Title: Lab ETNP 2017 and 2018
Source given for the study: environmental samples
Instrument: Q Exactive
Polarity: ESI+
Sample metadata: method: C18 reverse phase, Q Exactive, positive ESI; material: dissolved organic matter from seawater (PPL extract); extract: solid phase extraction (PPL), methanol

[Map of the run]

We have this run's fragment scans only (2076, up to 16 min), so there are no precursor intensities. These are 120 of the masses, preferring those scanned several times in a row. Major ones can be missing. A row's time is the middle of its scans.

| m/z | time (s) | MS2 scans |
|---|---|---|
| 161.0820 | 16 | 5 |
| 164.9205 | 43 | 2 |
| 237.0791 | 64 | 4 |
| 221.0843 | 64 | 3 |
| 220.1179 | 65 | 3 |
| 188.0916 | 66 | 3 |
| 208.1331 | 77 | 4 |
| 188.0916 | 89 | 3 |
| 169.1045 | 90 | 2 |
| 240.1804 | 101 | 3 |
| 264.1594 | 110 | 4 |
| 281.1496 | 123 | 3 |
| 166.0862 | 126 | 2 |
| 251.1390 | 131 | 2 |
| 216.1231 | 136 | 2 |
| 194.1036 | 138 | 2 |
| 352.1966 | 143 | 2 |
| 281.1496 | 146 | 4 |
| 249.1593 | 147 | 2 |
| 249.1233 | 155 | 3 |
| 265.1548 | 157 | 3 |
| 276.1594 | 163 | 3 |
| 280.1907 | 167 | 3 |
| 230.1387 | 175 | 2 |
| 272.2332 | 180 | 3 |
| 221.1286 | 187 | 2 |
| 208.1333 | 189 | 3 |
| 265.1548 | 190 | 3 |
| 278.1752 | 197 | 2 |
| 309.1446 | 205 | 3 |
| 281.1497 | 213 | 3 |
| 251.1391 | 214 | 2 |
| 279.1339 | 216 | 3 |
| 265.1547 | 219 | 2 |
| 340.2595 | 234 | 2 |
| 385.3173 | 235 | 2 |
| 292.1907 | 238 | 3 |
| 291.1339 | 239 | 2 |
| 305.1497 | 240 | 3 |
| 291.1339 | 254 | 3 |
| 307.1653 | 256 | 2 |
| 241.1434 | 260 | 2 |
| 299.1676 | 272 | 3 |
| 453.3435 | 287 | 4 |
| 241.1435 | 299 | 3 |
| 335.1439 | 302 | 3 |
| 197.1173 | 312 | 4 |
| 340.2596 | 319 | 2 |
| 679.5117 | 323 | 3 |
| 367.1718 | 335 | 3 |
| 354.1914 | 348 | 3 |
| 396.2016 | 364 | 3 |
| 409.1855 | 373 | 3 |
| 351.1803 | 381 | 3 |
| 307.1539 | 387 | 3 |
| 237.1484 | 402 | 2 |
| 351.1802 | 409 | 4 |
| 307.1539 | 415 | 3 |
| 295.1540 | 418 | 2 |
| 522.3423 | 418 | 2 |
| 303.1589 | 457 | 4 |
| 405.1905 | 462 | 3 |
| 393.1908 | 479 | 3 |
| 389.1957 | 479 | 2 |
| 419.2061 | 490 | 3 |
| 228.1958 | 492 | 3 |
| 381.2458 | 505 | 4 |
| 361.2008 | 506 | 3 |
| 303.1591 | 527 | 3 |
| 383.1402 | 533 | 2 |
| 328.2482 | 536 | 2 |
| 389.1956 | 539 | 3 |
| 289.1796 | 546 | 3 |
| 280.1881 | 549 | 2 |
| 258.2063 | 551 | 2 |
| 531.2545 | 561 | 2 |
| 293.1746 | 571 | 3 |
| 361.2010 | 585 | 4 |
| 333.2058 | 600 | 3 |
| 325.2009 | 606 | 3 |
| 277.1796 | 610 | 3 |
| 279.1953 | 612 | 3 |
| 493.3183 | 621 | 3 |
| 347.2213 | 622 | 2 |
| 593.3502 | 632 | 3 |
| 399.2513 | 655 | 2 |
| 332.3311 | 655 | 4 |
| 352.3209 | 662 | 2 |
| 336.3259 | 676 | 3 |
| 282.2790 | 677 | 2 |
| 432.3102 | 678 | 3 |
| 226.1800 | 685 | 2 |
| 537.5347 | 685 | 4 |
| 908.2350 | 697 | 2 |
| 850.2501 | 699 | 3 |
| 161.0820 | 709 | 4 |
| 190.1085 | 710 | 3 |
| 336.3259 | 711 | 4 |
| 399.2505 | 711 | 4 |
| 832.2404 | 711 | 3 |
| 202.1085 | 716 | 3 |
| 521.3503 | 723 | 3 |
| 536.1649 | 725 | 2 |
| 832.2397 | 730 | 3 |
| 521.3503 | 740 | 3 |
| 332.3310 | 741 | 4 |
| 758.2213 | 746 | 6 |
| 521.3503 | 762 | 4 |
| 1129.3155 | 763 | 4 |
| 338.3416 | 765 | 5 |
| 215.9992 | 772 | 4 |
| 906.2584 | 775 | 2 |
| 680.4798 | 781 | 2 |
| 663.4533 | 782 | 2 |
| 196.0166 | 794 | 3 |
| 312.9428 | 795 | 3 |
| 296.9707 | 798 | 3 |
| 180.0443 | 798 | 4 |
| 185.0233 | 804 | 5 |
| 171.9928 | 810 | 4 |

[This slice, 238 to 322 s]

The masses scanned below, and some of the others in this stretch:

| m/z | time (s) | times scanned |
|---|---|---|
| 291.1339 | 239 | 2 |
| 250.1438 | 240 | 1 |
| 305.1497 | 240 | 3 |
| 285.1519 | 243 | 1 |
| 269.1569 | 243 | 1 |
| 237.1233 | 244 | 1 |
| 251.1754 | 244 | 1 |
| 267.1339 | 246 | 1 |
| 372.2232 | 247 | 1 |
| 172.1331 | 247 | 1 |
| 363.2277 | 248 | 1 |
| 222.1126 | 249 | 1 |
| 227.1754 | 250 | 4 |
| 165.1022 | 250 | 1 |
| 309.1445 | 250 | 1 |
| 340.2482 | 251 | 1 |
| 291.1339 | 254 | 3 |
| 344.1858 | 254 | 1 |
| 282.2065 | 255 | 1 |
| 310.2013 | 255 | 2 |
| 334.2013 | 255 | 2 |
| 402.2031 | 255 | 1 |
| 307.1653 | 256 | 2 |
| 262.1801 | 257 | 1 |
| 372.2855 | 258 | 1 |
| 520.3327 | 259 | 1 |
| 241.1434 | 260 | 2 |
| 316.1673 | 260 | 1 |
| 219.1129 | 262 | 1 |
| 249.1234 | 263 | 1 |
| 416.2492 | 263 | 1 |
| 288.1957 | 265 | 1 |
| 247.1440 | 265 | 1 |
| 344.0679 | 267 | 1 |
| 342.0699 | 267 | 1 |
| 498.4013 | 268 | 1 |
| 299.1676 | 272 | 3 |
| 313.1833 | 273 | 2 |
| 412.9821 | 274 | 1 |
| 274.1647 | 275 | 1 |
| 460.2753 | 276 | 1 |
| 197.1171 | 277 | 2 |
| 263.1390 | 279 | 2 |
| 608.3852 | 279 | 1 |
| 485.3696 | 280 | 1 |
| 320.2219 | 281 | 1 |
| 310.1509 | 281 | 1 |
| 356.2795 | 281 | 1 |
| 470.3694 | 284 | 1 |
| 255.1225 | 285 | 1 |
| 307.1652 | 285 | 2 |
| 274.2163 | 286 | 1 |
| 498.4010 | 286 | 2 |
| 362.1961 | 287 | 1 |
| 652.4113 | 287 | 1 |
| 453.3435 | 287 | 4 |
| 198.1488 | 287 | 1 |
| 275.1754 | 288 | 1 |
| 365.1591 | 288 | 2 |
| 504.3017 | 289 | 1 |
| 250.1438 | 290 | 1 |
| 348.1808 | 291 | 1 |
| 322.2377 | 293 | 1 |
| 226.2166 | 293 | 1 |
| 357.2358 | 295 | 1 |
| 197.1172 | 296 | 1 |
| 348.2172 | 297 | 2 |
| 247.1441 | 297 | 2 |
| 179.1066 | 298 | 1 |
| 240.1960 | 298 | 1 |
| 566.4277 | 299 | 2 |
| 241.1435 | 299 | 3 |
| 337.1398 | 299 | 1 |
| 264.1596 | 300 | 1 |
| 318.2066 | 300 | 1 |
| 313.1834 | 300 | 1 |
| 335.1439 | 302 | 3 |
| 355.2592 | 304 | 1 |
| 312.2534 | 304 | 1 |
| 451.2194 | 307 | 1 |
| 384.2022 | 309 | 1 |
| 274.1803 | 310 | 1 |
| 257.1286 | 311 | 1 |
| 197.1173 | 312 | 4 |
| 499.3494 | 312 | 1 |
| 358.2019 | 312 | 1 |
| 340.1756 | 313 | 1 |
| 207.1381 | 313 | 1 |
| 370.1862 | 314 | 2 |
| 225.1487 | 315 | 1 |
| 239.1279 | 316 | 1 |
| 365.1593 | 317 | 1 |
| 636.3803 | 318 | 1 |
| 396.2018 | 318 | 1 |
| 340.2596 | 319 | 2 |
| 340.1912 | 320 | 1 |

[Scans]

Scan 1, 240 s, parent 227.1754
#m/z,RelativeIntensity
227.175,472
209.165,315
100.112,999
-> The ion is C12H23N2O2+. (p = 1.00).
Peak assignments: 100.112: C6H14N+ | 209.165: C12H21N2O+ loss of H2O | 227.175: C12H23N2O2+ (precursor)

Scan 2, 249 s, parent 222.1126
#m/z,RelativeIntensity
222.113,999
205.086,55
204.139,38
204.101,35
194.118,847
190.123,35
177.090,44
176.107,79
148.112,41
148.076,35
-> The ion is C12H16NO3+. (p = 1.00).
Peak assignments: 148.076: C9H10NO+ loss of C3H6O2 | 148.112: C10H14N+ loss of C2H2O3 | 176.107: C11H14NO+ loss of CH2O2 | 177.090: C11H13O2+ loss of CH3NO | 194.118: C11H16NO2+ loss of CO | 205.086: C12H13O3+ loss of NH3 | 222.113: C12H16NO3+ (precursor)

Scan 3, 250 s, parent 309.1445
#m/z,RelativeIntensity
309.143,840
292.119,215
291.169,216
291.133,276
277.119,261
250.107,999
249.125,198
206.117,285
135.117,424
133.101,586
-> The ion is C15H21N2O5+. (p = 0.99).
Peak assignments: 133.101: C10H13+ | 135.117: C10H15+ | 206.117: C12H16NO2+ | 250.107: C13H16NO4+ loss of C2H5NO | 277.119: C14H17N2O4+ loss of CH4O | 292.119: C15H18NO5+ loss of NH3 | 309.143: C15H21N2O5+ (precursor)

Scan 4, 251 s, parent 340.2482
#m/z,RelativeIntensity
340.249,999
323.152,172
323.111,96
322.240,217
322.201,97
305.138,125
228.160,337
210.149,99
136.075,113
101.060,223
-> Best ion formula, uncertain: C19H34NO4+. (p = 0.88).
Peak assignments: 101.060: C5H9O2+ | 136.075: C8H10NO+ | 210.149: C12H20NO2+ | 228.160: C12H22NO3+ | 340.249: C19H34NO4+ (precursor)

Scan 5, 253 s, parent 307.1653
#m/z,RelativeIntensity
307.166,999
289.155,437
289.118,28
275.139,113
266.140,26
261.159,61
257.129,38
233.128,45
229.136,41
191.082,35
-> The ion is C16H23N2O4+. (p = 0.97).
Peak assignments: 191.082: C10H11N2O2+ | 233.128: C13H17N2O2+ loss of C3H6O2 | 257.129: C15H17N2O2+ | 261.159: C15H21N2O2+ loss of CH2O2 | 275.139: C15H19N2O3+ loss of CH4O | 289.155: C16H21N2O3+ loss of H2O | 307.166: C16H23N2O4+ (precursor)

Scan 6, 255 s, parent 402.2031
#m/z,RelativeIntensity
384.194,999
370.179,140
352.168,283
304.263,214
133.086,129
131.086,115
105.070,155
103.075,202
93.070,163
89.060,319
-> Mass differences fit H2O to 384.194. By mass alone: 133.086 C6H13O3+, 131.086 C10H11+, 105.070 C8H9+, 103.075 C5H11O2+, 93.070 C7H9+, 89.060 C4H9O2+. Commonly read as 89.060 (polyethylene glycol unit), though other structures fit. Candidate ion formulas, none certain: C19H33NO6P+ 0.29.

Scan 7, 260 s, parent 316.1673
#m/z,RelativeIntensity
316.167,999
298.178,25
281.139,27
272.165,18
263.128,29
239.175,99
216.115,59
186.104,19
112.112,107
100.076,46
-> By mass alone: 112.112 C7H14N+, 100.076 C5H10NO+.

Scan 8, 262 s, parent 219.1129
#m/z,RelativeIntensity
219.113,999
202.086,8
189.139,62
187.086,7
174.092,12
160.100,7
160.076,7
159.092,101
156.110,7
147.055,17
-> Ion C12H15N2O2+, likely [M+H]+ of C12H14N2O2; structure open. (p = 0.71).
Peak assignments: 147.055: C8H7N2O+ loss of C4H8O | 159.092: C10H11N2+ loss of C2H4O2 | 160.076: C10H10NO+ loss of C2H5NO | 174.092: C11H12NO+ loss of CH3NO | 187.086: C11H11N2O+ loss of CH4O | 202.086: C12H12NO2+ loss of NH3 | 219.113: C12H15N2O2+ (precursor)

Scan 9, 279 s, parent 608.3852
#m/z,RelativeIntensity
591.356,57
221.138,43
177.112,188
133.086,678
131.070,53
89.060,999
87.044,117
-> [M+NH4]+ of C26H54O14. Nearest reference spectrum HO-PEG13-OH, OCCOCCOCCOCCOCCOCCOCCOCCOCCOCCOCCOCCOCCO; the fit is partial, so an isomer is as likely.
Peak assignments: 87.044: C4H7O2+ | 89.060: C4H9O2+ | 133.086: C6H13O3+ | 177.112: C8H17O4+ | 221.138: C10H21O5+

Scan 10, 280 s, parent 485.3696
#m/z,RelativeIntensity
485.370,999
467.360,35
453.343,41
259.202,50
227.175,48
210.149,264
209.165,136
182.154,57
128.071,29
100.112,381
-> Ion C25H49N4O5+, likely [M+H]+ of C25H48N4O5; structure open. (p = 0.99). Class: Carboxylic acids and derivatives.
Peak assignments: 100.112: C6H14N+ | 128.071: C6H10NO2+ | 182.154: C11H20NO+ | 209.165: C12H21N2O+ | 210.149: C12H20NO2+ | 227.175: C12H23N2O2+ | 259.202: C13H27N2O3+ | 453.343: C24H45N4O4+ loss of CH4O | 467.360: C25H47N4O4+ loss of H2O | 485.370: C25H49N4O5+ (precursor)

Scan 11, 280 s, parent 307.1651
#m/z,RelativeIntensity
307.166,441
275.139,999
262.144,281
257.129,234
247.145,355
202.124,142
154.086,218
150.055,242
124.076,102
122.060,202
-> The ion is C16H23N2O4+. (p = 0.98).
Peak assignments: 122.060: C7H8NO+ | 124.076: C7H10NO+ | 150.055: C8H8NO2+ | 154.086: C8H12NO2+ | 202.124: C13H16NO+ | 247.145: C14H19N2O2+ loss of C2H4O2 | 257.129: C15H17N2O2+ | 262.144: C15H20NO3+ loss of CH3NO | 275.139: C15H19N2O3+ loss of CH4O | 307.166: C16H23N2O4+ (precursor)

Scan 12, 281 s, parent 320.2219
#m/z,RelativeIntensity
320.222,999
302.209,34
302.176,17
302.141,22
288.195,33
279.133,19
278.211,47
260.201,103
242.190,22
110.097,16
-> The ion is C19H30NO3+. (p = 0.98).
Peak assignments: 110.097: C7H12N+ | 242.190: C17H24N+ loss of C2H6O3 | 260.201: C17H26NO+ loss of C2H4O2 | 278.211: C17H28NO2+ loss of C2H2O | 288.195: C18H26NO2+ loss of CH4O | 320.222: C19H30NO3+ (precursor)

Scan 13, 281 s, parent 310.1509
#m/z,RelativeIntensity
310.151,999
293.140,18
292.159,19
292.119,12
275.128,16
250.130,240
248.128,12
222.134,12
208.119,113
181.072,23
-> Best ion formula, uncertain: C13H20N5O4+. (p = 0.60).
Peak assignments: 181.072: C7H9N4O2+ | 208.119: C9H14N5O+ | 222.134: C10H16N5O+ loss of C3H4O3 | 250.130: C11H16N5O2+ loss of C2H4O2 | 310.151: C13H20N5O4+ (precursor)

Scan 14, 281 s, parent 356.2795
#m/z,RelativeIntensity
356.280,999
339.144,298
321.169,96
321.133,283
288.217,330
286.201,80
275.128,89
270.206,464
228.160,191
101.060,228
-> Best ion formula, uncertain: C20H38NO4+. (p = 0.79).
Peak assignments: 101.060: C5H9O2+ | 228.160: C12H22NO3+ | 270.206: C15H28NO3+ loss of C5H10O | 286.201: C15H28NO4+ loss of C5H10 | 288.217: C15H30NO4+ loss of C5H8 | 356.280: C20H38NO4+ (precursor)

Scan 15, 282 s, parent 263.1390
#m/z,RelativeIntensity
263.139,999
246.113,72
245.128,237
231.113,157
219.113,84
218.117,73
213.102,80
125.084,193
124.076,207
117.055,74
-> Best ion formula, uncertain: C14H19N2O3+. (p = 0.76).
Peak assignments: 117.055: C5H9O3+ | 124.076: C7H10NO+ | 213.102: C13H13N2O+ | 218.117: C13H16NO2+ loss of CH3NO | 219.113: C12H15N2O2+ loss of C2H4O | 231.113: C13H15N2O2+ loss of CH4O | 245.128: C14H17N2O2+ loss of H2O | 246.113: C14H16NO3+ loss of NH3 | 263.139: C14H19N2O3+ (precursor)

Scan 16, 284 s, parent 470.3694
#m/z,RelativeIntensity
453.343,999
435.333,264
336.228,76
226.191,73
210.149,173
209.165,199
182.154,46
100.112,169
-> [M+NH4]+ of C24H44N4O4; best candidate, uncertain: O=C1CCCCC(=O)NCCCCCCNC(=O)CCCCC(=O)NCCCCCCN1. (p = 0.68). Class: Lactams.
Peak assignments: 100.112: C6H14N+ | 182.154: C11H20NO+ | 209.165: C12H21N2O+ | 210.149: C12H20NO2+ | 226.191: C12H24N3O+ | 435.333: C24H43N4O3+ loss of H2O + NH3 | 453.343: C24H45N4O4+ loss of NH3
Structure candidates for C24H44N4O4 [M+NH4]+, most likely first: 0.68 O=C1CCCCC(=O)NCCCCCCNC(=O)CCCCC(=O)NCCCCCCN1 | 0.32 something else

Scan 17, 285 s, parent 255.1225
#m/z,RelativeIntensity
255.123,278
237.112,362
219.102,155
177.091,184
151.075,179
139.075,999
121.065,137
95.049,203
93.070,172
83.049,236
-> Ion C13H19O5+, likely [M+H]+ of C13H18O5; structure open. (p = 0.89).
Peak assignments: 83.049: C5H7O+ | 93.070: C7H9+ | 95.049: C6H7O+ | 121.065: C8H9O+ | 139.075: C8H11O2+ | 151.075: C9H11O2+ | 177.091: C11H13O2+ loss of C2H6O3 | 219.102: C13H15O3+ loss of 2 H2O | 237.112: C13H17O4+ loss of H2O | 255.123: C13H19O5+ (precursor)

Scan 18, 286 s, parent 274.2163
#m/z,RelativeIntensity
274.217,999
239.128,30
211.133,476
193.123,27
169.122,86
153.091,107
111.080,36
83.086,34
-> Best ion formula, uncertain: C18H28NO+. This scan alone may not settle the call.

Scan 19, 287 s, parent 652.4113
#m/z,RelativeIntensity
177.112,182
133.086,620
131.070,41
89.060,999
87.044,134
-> Formula C28H58O15, ion [M+NH4]+. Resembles HO-PEG14-OH (C(COCCOCCOCCOCCOCCOCCO)OCCOCCOCCOCCOCCOCCOCCO) but not peak for peak; possibly an isomer.
Peak assignments: 87.044: C4H7O2+ | 89.060: C4H9O2+ | 131.070: C6H11O3+ | 133.086: C6H13O3+ | 177.112: C8H17O4+

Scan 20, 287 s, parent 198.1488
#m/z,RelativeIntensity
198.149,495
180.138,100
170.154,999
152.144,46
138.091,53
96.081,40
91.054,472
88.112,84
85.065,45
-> The ion is C11H20NO2+. (p = 1.00).
Peak assignments: 85.065: C5H9O+ | 88.112: C5H14N+ | 91.054: C7H7+ | 96.081: C6H10N+ | 138.091: C8H12NO+ loss of C3H8O | 152.144: C10H18N+ loss of CH2O2 | 170.154: C10H20NO+ loss of CO | 180.138: C11H18NO+ loss of H2O | 198.149: C11H20NO2+ (precursor)

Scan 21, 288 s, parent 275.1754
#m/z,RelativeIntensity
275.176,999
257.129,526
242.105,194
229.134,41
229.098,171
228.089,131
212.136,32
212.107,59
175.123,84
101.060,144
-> The ion is C16H23N2O2+. This scan alone may not settle the call.

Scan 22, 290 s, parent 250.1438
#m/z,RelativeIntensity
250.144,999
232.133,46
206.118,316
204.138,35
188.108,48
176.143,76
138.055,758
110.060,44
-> The ion is C14H20NO3+. (p = 0.99).
Peak assignments: 110.060: C6H8NO+ | 138.055: C7H8NO2+ | 176.143: C12H18N+ loss of C2H2O3 | 188.108: C12H14NO+ loss of C2H6O2 | 204.138: C13H18NO+ loss of CH2O2 | 206.118: C12H16NO2+ loss of C2H4O | 232.133: C14H18NO2+ loss of H2O | 250.144: C14H20NO3+ (precursor)

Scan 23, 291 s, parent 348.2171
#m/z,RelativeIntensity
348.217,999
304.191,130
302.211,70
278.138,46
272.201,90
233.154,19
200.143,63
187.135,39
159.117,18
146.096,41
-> The ion is C20H30NO4+. (p = 0.99).
Peak assignments: 146.096: C10H12N+ | 159.117: C12H15+ | 187.135: C13H17N+• | 200.143: C14H18N+ | 233.154: C15H21O2+ | 272.201: C18H26NO+ loss of C2H4O3 | 278.138: C15H20NO4+ loss of C5H10 | 302.211: C19H28NO2+ loss of CH2O2 | 304.191: C18H26NO3+ loss of C2H4O | 348.217: C20H30NO4+ (precursor)

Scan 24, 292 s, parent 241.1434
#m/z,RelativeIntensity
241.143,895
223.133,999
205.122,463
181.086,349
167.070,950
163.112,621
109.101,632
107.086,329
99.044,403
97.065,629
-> Ion C13H21O4+, likely [M+H]+ of C13H20O4; structure open. (p = 0.95).
Peak assignments: 97.065: C6H9O+ | 99.044: C5H7O2+ | 107.086: C8H11+ | 109.101: C8H13+ | 163.112: C11H15O+ loss of C2H6O3 | 167.070: C9H11O3+ loss of C4H10O | 181.086: C10H13O3+ loss of C3H8O | 205.122: C13H17O2+ loss of 2 H2O | 223.133: C13H19O3+ loss of H2O | 241.143: C13H21O4+ (precursor)

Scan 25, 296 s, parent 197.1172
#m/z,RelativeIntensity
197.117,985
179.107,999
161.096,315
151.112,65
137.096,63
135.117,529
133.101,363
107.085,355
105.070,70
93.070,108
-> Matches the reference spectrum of Loliolide. Formula C11H16O3, ion [M+H]+, structure CC1(C)CC(O)CC2(C)OC(=O)C=C12. No standard was run, so an isomer is possible. Belongs to Organoheterocyclic compounds > Benzofurans.
Peak assignments: 93.070: C7H9+ | 105.070: C8H9+ loss of C3H8O3 | 107.085: C8H11+ loss of C3H6O3 | 133.101: C10H13+ loss of CH2O2 + H2O | 135.117: C10H15+ loss of CH2O3 | 137.096: C9H13O+ loss of C2H4O2 | 151.112: C10H15O+ loss of CH2O2 | 161.096: C11H13O+ loss of 2 H2O | 179.107: C11H15O2+ loss of H2O | 197.117: C11H17O3+ (precursor)

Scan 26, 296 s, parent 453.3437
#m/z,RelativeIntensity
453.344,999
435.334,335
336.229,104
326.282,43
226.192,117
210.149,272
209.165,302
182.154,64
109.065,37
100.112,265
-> This mass peaks at the same time as that of scan 16, and the two masses fit one molecule, C24H44N4O4, as [M+NH4]+ there and [M+H]+ here. So this ion is probably C24H45N4O4+.
Peak assignments: 100.112: C6H14N+ | 109.065: C7H9O+ | 182.154: C11H20NO+ | 209.165: C12H21N2O+ | 210.149: C12H20NO2+ | 226.192: C12H24N3O+ | 336.229: C18H30N3O3+ | 435.334: C24H43N4O3+ loss of H2O | 453.344: C24H45N4O4+ (precursor)

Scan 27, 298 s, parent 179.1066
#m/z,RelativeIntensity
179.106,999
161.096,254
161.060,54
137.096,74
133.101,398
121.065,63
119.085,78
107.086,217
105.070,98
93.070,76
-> Appears at about the same time as scan 25, and together they fit one molecule, C11H16O3, as [M+H]+ there and [M+H-H2O]+ here. The ion is then C11H15O2+.
Peak assignments: 93.070: C7H9+ loss of C4H6O2 | 105.070: C8H9+ loss of C3H6O2 | 107.086: C8H11+ loss of C3H4O2 | 119.085: C9H11+ loss of C2H4O2 | 121.065: C8H9O+ loss of C3H6O | 133.101: C10H13+ loss of CH2O2 | 137.096: C9H13O+ loss of C2H2O | 161.096: C11H13O+ loss of H2O | 179.106: C11H15O2+ (precursor)

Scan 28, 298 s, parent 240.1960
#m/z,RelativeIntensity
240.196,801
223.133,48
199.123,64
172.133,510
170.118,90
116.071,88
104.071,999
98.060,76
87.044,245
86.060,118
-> Ion C14H26NO2+, likely [M+H]+ of C14H25NO2; structure open. (p = 0.91).
Peak assignments: 86.060: C4H8NO+ | 87.044: C4H7O2+ | 98.060: C5H8NO+ | 104.071: C4H10NO2+ | 116.071: C5H10NO2+ | 170.118: C9H16NO2+ loss of C5H10 | 172.133: C9H18NO2+ loss of C5H8 | 240.196: C14H26NO2+ (precursor)
Structure candidates for C14H25NO2 [M+H]+, most likely first: 0.11 CC(C)=CCN(CC=C(C)C)CCCC(=O)O (in silico) | 0.89 something else

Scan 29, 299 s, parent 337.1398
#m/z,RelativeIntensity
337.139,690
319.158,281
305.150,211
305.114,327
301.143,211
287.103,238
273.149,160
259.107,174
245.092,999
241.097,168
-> The ion is C16H21N2O6+. (p = 0.94).
Peak assignments: 241.097: C14H13N2O2+ | 245.092: C13H13N2O3+ loss of C3H8O3 | 259.107: C14H15N2O3+ loss of C2H6O3 | 287.103: C15H15N2O4+ | 305.114: C15H17N2O5+ loss of CH4O | 337.139: C16H21N2O6+ (precursor)

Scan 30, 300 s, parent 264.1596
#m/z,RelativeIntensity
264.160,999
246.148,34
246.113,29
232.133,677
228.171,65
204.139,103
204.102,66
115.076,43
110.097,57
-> The ion is C15H22NO3+. (p = 0.98).
Peak assignments: 110.097: C7H12N+ | 115.076: C6H11O2+ | 204.102: C12H14NO2+ loss of C3H8O | 204.139: C13H18NO+ loss of C2H4O2 | 232.133: C14H18NO2+ loss of CH4O | 246.148: C15H20NO2+ loss of H2O | 264.160: C15H22NO3+ (precursor)

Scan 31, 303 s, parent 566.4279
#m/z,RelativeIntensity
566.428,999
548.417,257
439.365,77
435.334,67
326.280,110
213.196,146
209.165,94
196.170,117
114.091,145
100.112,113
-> Ion C30H56N5O5+, likely [M+H]+ of C30H55N5O5; structure open. (p = 0.95). Class: Lactams.
Peak assignments: 100.112: C6H14N+ | 114.091: C6H12NO+ | 196.170: C12H22NO+ | 209.165: C12H21N2O+ | 213.196: C12H25N2O+ | 326.280: C18H36N3O2+ | 439.365: C24H47N4O3+ | 548.417: C30H54N5O4+ loss of H2O | 566.428: C30H56N5O5+ (precursor)

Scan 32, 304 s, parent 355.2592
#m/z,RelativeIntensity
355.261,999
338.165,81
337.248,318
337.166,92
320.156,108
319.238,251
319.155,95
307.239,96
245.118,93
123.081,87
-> Best ion formula, uncertain: C19H35N2O4+. This scan alone may not settle the call. (p = 0.74).
Peak assignments: 123.081: C8H11O+ | 307.239: C18H31N2O2+ loss of CH4O2 | 319.238: C19H31N2O2+ loss of 2 H2O | 337.248: C19H33N2O3+ loss of H2O | 355.261: C19H35N2O4+ (precursor)

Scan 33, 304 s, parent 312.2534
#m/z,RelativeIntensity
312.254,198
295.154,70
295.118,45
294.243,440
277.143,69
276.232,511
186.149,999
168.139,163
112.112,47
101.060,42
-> Ion C18H34NO3+, likely [M+H]+ of C18H33NO3; structure open. (p = 0.85).
Peak assignments: 101.060: C5H9O2+ | 112.112: C7H14N+ | 168.139: C10H18NO+ | 186.149: C10H20NO2+ | 276.232: C18H30NO+ loss of 2 H2O | 294.243: C18H32NO2+ loss of H2O | 312.254: C18H34NO3+ (precursor)

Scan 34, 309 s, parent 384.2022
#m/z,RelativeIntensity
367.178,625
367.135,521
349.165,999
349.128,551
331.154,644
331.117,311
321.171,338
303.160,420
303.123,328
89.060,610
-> Ion C19H30NO7+, likely [M+NH4]+ of C19H26O7; structure open. (p = 0.94).
Peak assignments: 89.060: C4H9O2+ | 303.123: C17H19O5+ | 303.160: C18H23O4+ | 331.154: C19H23O5+ loss of 2 H2O + NH3 | 349.165: C19H25O6+ loss of H2O + NH3

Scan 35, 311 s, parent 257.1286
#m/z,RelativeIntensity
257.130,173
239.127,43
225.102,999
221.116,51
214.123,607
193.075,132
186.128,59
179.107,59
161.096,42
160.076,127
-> Best ion formula, uncertain: C15H17N2O2+. (p = 0.78).
Peak assignments: 160.076: C10H10NO+ loss of C5H7NO | 161.096: C11H13O+ loss of C4H4N2O | 179.107: C11H15O2+ loss of C4H2N2 | 186.128: C13H16N+ loss of C2HNO2 | 193.075: C13H9N2+ | 214.123: C14H16NO+ loss of HNCO | 225.102: C14H13N2O+ loss of CH4O | 257.130: C15H17N2O2+ (precursor)

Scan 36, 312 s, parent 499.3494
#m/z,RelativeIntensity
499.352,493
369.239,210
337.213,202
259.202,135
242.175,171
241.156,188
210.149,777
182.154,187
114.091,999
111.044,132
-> Ion C25H47N4O6+, likely [M+H]+ of C25H46N4O6; structure open. (p = 0.97). Class: Fatty Acyls.
Peak assignments: 111.044: C6H7O2+ | 114.091: C6H12NO+ | 182.154: C11H20NO+ | 210.149: C12H20NO2+ | 242.175: C13H24NO3+ | 259.202: C13H27N2O3+ | 369.239: C19H33N2O5+ | 499.352: C25H47N4O6+ (precursor)

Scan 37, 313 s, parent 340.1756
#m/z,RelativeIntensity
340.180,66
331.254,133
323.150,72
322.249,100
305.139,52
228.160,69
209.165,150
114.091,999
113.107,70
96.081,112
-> The ion is C17H26NO6+. (p = 0.91).
Peak assignments: 96.081: C6H10N+ | 114.091: C6H12NO+ | 228.160: C12H22NO3+ | 305.139: C17H21O5+ loss of H2O + NH3 | 323.150: C17H23O6+ loss of NH3

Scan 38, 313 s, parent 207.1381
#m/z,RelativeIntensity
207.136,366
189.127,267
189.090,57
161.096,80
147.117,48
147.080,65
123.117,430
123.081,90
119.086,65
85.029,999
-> The ion is C13H19O2+. (p = 1.00).
Peak assignments: 85.029: C4H5O2+ | 119.086: C9H11+ loss of C4H8O2 | 123.081: C8H11O+ loss of C5H8O | 123.117: C9H15+ loss of C4H4O2 | 147.080: C10H11O+ loss of C3H8O | 147.117: C11H15+ loss of C2H4O2 | 161.096: C11H13O+ loss of C2H6O | 189.127: C13H17O+ loss of H2O | 207.136: C13H19O2+ (precursor)

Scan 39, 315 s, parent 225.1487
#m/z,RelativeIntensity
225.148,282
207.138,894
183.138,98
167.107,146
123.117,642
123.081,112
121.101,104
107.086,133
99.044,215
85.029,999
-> Ion C13H21O3+, likely [M+H]+ of C13H20O3; structure open. (p = 0.96).
Peak assignments: 85.029: C4H5O2+ | 99.044: C5H7O2+ | 107.086: C8H11+ | 123.081: C8H11O+ | 123.117: C9H15+ | 167.107: C10H15O2+ loss of C3H6O | 183.138: C11H19O2+ loss of C2H2O | 207.138: C13H19O2+ loss of H2O | 225.148: C13H21O3+ (precursor)

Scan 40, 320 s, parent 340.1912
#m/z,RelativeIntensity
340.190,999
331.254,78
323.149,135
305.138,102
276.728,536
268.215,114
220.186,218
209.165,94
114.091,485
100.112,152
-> By mass alone: 114.091 C6H12NO+, 100.112 C6H14N+.

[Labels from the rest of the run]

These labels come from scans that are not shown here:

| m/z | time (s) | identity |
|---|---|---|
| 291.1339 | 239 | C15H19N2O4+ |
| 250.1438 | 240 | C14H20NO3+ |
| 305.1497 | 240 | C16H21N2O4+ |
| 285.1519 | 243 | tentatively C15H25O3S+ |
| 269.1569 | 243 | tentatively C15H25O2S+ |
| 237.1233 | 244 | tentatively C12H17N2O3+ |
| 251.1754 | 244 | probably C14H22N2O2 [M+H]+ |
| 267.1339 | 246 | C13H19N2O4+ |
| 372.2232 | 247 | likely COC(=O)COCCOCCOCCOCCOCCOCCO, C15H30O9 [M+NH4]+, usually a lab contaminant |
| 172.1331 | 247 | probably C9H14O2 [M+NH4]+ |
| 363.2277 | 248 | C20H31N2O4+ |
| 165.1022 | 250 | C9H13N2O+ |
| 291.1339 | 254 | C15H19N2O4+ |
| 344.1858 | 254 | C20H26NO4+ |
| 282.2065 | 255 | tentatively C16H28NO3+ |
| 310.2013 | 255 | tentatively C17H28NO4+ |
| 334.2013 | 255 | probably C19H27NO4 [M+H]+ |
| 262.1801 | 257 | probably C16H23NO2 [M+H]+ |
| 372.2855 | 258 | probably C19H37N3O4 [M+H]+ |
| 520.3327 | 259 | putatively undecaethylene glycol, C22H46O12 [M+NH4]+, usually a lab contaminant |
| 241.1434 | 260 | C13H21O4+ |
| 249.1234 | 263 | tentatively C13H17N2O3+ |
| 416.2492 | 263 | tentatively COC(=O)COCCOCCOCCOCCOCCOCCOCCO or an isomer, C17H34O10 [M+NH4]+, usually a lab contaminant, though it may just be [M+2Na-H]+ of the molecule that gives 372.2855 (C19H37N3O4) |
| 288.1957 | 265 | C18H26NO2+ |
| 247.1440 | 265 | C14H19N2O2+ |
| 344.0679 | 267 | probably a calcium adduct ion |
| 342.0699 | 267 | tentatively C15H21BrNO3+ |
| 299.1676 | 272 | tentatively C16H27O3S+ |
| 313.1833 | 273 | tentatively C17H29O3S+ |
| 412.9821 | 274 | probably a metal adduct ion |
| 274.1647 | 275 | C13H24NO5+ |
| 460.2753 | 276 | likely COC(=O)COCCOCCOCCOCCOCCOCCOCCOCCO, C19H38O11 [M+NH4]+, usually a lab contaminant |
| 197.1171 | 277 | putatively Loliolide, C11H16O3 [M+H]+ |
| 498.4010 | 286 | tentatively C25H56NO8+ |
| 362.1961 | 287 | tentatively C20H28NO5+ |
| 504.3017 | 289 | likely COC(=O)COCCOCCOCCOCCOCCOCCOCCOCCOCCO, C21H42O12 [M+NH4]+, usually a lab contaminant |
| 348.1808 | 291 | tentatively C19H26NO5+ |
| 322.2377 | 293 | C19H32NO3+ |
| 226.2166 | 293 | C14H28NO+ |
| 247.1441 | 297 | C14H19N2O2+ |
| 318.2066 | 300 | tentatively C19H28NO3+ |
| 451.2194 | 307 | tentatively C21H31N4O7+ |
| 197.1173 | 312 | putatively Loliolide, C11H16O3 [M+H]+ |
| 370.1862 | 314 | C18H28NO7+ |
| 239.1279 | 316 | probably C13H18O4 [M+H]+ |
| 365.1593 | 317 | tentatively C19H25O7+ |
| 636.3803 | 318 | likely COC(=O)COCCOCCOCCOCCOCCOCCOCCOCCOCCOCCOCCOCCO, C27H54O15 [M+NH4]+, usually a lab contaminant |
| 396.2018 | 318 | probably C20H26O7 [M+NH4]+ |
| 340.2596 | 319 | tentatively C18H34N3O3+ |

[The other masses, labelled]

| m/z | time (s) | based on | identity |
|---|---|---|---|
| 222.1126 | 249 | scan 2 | C12H16NO3+ |
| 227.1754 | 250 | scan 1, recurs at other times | C12H23N2O2+ (perhaps background, or a peak's tail) |
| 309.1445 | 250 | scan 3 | C15H21N2O5+ |
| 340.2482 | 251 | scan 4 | tentatively C19H34NO4+ |
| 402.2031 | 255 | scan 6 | not assigned |
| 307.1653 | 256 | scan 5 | C16H23N2O4+ |
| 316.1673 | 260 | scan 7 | not assigned |
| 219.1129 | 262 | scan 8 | probably C12H14N2O2 [M+H]+ |
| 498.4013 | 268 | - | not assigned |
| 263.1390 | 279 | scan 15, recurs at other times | tentatively C14H19N2O3+ (perhaps background, or a peak's tail) |
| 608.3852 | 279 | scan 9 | tentatively HO-PEG13-OH or an isomer, C26H54O14 [M+NH4]+, usually a lab contaminant |
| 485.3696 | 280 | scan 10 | probably C25H48N4O5 [M+H]+ |
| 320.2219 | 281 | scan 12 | C19H30NO3+ |
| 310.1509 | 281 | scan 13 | tentatively C13H20N5O4+ |
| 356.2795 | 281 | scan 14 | tentatively C20H38NO4+ |
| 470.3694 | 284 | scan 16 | tentatively O=C1CCCCC(=O)NCCCCCCNC(=O)CCCCC(=O)NCCCCCCN1, C24H44N4O4 [M+NH4]+, usually a lab contaminant |
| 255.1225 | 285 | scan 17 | probably C13H18O5 [M+H]+ |
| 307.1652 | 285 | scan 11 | C16H23N2O4+ |
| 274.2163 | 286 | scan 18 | tentatively C18H28NO+ |
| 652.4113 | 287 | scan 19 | tentatively HO-PEG14-OH or an isomer, C28H58O15 [M+NH4]+, usually a lab contaminant |
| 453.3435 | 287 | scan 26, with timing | probably [M+H]+ of the molecule that gives 470.3694 (tentatively O=C1CCCCC(=O)NCCCCCCNC(=O)CCCCC(=O)NCCCCCCN1), usually a lab contaminant |
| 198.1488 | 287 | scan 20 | C11H20NO2+ |
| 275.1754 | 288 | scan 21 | probably C16H23N2O2+ |
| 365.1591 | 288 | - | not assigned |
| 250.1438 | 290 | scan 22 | C14H20NO3+ |
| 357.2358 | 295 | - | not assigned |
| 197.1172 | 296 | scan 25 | putatively Loliolide, C11H16O3 [M+H]+ |
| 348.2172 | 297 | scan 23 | C20H30NO4+ |
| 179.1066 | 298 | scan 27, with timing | probably [M+H-H2O]+ of the molecule that gives 197.1172 (putatively Loliolide) |
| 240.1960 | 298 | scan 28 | probably C14H25NO2 [M+H]+ |
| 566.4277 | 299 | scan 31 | probably C30H55N5O5 [M+H]+ |
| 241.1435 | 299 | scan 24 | probably C13H20O4 [M+H]+ |
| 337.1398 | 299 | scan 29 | C16H21N2O6+ |
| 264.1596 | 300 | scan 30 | C15H22NO3+ |
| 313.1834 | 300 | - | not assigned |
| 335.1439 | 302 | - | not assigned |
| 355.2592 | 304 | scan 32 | tentatively C19H35N2O4+ |
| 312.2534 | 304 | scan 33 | probably C18H33NO3 [M+H]+ |
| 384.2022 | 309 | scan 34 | probably C19H26O7 [M+NH4]+ |
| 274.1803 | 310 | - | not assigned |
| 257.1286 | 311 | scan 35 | tentatively C15H17N2O2+ |
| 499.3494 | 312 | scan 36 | probably C25H46N4O6 [M+H]+ |
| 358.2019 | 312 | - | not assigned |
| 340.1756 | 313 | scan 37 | C17H26NO6+ |
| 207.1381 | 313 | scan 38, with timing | probably [M+H-H2O]+ of the molecule that gives 225.1487 (C13H20O3) |
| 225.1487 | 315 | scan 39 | probably C13H20O3 [M+H]+ |
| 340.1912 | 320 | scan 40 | not assigned |

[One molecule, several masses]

- At 284 s, 2 masses probably come from one molecule, tentatively O=C1CCCCC(=O)NCCCCCCNC(=O)CCCCC(=O)NCCCCCCN1 (C24H44N4O4), usually a lab contaminant: 470.3694 [M+NH4]+ and 453.3435 [M+H]+.
- At 296 s, 2 masses probably come from one molecule, putatively Loliolide (C11H16O3): 197.1172 [M+H]+ and 179.1066 [M+H-H2O]+.
- At 315 s, 2 masses probably come from one molecule, C13H20O3: 225.1487 [M+H]+ and 207.1381 [M+H-H2O]+.